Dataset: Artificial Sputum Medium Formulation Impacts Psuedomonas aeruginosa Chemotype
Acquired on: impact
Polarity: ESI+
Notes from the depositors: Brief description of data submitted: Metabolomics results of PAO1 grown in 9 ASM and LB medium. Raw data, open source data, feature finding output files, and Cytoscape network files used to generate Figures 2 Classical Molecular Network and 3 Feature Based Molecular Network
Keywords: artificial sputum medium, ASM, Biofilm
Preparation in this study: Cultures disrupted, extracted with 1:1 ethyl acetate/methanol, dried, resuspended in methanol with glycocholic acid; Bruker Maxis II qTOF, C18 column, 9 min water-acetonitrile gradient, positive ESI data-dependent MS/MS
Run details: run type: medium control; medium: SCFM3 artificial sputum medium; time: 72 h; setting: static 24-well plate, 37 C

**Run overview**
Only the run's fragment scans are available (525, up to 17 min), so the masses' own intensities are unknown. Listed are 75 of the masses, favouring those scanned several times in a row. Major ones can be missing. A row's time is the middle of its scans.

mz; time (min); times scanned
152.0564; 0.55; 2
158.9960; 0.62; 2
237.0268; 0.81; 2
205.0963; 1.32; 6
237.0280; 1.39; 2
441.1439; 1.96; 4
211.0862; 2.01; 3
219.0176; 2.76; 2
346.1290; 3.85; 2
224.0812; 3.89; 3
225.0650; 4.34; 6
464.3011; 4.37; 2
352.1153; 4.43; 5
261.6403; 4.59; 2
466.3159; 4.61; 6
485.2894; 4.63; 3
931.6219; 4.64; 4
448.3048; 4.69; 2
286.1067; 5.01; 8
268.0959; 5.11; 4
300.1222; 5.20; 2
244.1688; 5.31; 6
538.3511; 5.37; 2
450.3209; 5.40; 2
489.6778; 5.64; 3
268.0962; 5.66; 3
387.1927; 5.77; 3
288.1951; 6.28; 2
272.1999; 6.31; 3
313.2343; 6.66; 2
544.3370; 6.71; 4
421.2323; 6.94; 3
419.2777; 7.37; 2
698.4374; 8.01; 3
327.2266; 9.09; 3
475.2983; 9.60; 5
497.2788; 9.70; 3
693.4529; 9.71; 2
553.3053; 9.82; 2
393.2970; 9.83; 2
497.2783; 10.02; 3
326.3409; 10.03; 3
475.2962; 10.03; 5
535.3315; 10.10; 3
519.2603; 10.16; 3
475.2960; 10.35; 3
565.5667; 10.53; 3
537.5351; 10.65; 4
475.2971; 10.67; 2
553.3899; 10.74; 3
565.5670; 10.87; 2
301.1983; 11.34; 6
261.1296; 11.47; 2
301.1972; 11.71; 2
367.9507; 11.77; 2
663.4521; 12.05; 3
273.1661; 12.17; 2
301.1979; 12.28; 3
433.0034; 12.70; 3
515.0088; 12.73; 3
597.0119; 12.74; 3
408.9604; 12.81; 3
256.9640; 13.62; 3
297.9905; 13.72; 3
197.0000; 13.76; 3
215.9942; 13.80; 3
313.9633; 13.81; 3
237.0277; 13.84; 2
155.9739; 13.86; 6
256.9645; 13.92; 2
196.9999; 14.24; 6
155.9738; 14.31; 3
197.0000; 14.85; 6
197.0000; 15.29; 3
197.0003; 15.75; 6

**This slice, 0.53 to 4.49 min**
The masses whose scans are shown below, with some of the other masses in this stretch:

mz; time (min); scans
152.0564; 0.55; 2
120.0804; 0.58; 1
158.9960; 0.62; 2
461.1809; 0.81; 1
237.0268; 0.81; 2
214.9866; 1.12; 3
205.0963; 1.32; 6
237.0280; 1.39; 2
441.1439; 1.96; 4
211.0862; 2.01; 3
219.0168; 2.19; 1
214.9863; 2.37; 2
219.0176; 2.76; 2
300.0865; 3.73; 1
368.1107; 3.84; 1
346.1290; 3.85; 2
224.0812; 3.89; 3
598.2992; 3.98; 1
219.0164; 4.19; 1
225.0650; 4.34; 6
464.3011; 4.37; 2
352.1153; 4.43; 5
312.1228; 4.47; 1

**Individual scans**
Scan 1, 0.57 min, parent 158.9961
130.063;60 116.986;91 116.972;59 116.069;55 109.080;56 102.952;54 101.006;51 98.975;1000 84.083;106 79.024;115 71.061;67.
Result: Likely inorganic or metal-containing ion. Confidence 0.80.

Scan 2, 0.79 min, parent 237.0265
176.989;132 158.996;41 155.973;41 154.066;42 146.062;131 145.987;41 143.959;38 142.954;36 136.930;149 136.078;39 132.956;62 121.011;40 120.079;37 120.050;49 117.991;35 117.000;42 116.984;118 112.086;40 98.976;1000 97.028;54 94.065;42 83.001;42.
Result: Likely inorganic or metal-containing ion. This scan alone may not settle the call. Confidence 0.77.

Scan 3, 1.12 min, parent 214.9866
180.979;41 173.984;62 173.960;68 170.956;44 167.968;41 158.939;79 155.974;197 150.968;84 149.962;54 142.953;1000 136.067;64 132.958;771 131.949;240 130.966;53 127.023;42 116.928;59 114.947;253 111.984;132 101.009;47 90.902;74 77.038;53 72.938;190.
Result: Likely inorganic or metal-containing ion. Confidence 0.80.

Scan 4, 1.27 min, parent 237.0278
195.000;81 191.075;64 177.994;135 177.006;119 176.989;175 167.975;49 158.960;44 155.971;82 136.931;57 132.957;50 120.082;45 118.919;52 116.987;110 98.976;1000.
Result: Likely inorganic or metal-containing ion. Confidence 0.80.

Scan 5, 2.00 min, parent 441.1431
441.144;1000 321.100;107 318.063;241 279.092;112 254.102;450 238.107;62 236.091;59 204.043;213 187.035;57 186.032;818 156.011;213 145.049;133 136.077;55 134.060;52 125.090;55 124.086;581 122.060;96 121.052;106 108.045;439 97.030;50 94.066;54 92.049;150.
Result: [M+H]+ of C18H24N4O7S, probably Cc1cc(C)nc(NS(=O)(=O)c2ccc(NC3OC(CO)C(O)C(O)C3O)cc2)n1. Confidence 0.77.
Ranked candidates for C18H24N4O7S [M+H]+: Cc1cc(C)nc(NS(=O)(=O)c2ccc(NC3OC(CO)C(O)C(O)C3O)cc2)n1: 77%; none of these: 23%
Annotated peaks: 92.049 = C6H6N+; 94.066 = C6H8N+; 108.045 = C6H6NO+; 121.052 = C7H7NO+•; 122.060 = C7H8NO+; 124.086 = C6H10N3+; 134.060 = C8H8NO+; 145.049 = C6H9O4+; 156.011 = C6H6NO2S+; 186.032 = C6H8N3O2S+; 236.091 = C12H14NO4+; 238.107 = C12H16NO4+; 254.102 = C12H16NO5+ loss of C6H9N3O2S; 279.092 = C12H15N4O2S+ loss of C6H10O5; 318.063 = C12H16NO7S+ loss of C6H9N3; 441.144 = C18H25N4O7S+ precursor

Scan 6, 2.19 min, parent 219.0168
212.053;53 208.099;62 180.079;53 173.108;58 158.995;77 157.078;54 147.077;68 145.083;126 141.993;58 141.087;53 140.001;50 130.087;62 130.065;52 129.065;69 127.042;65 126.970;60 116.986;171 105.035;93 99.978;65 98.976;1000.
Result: Likely inorganic or metal-containing ion. Confidence 0.80.

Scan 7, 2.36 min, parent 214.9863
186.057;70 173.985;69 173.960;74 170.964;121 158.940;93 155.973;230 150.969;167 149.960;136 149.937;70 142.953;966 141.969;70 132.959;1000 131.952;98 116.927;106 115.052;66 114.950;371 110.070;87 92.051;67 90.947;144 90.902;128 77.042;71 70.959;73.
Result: Likely inorganic or metal-containing ion. Confidence 0.80.

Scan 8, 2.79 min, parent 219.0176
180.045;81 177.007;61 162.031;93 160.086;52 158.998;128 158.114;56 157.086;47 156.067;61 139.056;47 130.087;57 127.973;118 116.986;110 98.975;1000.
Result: Likely inorganic or metal-containing ion. Confidence 0.80.

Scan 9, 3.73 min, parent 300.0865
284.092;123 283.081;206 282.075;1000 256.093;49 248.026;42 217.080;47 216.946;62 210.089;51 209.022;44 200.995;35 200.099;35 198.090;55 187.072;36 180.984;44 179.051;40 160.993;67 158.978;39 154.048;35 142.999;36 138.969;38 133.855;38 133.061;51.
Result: Likely formula C16H13NO5 ([M+H]+, ion C16H14NO5+). This scan alone may not settle the call. Confidence 0.72.
Annotated peaks: 282.075 = C16H12NO4+ loss of H2O

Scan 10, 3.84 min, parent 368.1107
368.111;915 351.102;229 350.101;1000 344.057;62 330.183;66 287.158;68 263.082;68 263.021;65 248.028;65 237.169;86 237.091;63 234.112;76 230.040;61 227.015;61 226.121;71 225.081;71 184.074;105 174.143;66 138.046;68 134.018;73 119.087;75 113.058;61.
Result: Best ion formula, uncertain: C18H19NNaO6+. This scan alone may not settle the call. Confidence 0.71.
Annotated peaks: 113.058 = C4H10NaO2+; 234.112 = C13H16NO3+ loss of C5H3NaO3; 237.091 = C16H13O2+ loss of C2H6NNaO4; 350.101 = C18H17NNaO5+ loss of H2O; 368.111 = C18H19NNaO6+ precursor

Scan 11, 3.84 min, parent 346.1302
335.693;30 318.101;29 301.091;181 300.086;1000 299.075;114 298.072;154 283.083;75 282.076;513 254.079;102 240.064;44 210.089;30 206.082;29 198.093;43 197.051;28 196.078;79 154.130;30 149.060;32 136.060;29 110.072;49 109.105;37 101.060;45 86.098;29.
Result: Likely formula C18H19NO6 ([M+H]+, ion C18H20NO6+). Confidence 0.83.
Annotated peaks: 101.060 = C5H9O2+; 254.079 = C12H14O6+•; 282.076 = C16H12NO4+; 298.072 = C16H12NO5+; 300.086 = C16H14NO5+ loss of C2H6O

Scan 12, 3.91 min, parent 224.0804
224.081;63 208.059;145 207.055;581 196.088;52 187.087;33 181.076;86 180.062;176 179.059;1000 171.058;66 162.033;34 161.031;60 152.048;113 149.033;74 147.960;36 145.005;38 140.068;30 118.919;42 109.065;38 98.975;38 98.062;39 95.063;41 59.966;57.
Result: Ion formula C13H10N3O+; adduct and structure open. This scan alone may not settle the call.

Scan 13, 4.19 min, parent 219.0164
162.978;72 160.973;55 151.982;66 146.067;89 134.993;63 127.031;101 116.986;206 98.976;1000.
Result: Likely inorganic or metal-containing ion. This scan alone may not settle the call. Confidence 0.76.

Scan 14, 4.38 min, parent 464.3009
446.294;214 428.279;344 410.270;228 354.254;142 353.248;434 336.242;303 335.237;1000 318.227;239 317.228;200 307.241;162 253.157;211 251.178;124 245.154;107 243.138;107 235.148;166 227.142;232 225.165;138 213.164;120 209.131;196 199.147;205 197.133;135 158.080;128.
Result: [M+H]+ of C26H41NO6; best candidate, uncertain: 7-oxo-glycodeoxycholate, CC(CCC(=O)NCC(=O)O)C1CCC2C3C(=O)CC4CC(O)CCC4(C)C3CC(O)C12C. Confidence 0.60.
Ranked candidates for C26H41NO6 [M+H]+: 7-oxo-glycodeoxycholate, CC(CCC(=O)NCC(=O)O)C1CCC2C3C(=O)CC4CC(O)CCC4(C)C3CC(O)C12C: 60%; none of these: 40%
Annotated peaks: 197.133 = C15H17+; 199.147 = C15H19+; 209.131 = C16H17+; 213.164 = C16H21+; 225.165 = C17H21+; 227.142 = C16H19O+; 235.148 = C18H19+; 243.138 = C16H19O2+; 245.154 = C16H21O2+; 251.178 = C19H23+; 307.241 = C23H31+; 317.228 = C24H29+; 318.227 = C16H32NO5+ loss of C10H10O; 335.237 = C24H31O+; 353.248 = C24H33O2+; 354.254 = C24H34O2+•; 410.270 = C26H36NO3+ loss of 3 H2O; 428.279 = C26H38NO4+ loss of 2 H2O

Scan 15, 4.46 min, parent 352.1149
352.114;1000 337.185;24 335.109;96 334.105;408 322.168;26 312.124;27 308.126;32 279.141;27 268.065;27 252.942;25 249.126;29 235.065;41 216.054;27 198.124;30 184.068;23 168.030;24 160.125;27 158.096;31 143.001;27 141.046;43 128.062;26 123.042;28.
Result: Ion formula C18H19NNaO5+; adduct and structure open. This scan alone may not settle the call. Confidence 0.94.
Annotated peaks: 123.042 = C5H8NaO2+; 158.096 = C11H12N+ loss of C7H7NaO5; 168.030 = C7H6NO4+ loss of C11H13NaO; 249.126 = C16H18NaO+ loss of C2HNO4; 308.126 = C17H19NNaO3+ loss of CO2; 312.124 = C18H18NO4+ loss of HNaO; 334.105 = C18H17NNaO4+ loss of H2O; 352.114 = C18H19NNaO5+ precursor

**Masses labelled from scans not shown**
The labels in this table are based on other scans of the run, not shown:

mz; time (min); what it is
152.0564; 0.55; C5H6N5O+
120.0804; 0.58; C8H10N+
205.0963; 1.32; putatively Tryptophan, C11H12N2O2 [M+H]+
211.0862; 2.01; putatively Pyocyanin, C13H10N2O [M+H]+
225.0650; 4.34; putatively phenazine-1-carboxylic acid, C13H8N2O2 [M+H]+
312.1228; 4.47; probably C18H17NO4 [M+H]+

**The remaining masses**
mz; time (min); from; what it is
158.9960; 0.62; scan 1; probably an inorganic or metal-containing ion
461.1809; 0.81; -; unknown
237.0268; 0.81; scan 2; probably an inorganic or metal-containing ion
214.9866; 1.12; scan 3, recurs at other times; probably an inorganic or metal-containing ion (perhaps background, or a peak's tail)
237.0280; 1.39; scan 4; probably an inorganic or metal-containing ion
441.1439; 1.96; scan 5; likely Cc1cc(C)nc(NS(=O)(=O)c2ccc(NC3OC(CO)C(O)C(O)C3O)cc2)n1, C18H24N4O7S [M+H]+
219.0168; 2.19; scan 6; probably an inorganic or metal-containing ion
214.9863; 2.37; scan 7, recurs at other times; probably an inorganic or metal-containing ion (perhaps background, or a peak's tail)
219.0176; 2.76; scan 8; probably an inorganic or metal-containing ion
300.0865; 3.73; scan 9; probably C16H13NO5 [M+H]+
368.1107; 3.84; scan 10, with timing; probably [M+Na]+ of the molecule that gives 346.1290 (C18H19NO6)
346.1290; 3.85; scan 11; probably C18H19NO6 [M+H]+
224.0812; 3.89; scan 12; probably C13H10N3O+
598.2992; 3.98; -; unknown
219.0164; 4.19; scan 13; probably an inorganic or metal-containing ion
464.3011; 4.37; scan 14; tentatively 7-oxo-glycodeoxycholate, C26H41NO6 [M+H]+
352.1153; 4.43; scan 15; probably C18H19NNaO5+

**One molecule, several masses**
- At 3.85 min, 2 masses probably come from one molecule, C18H19NO6: 346.1290 [M+H]+ and 368.1107 [M+Na]+.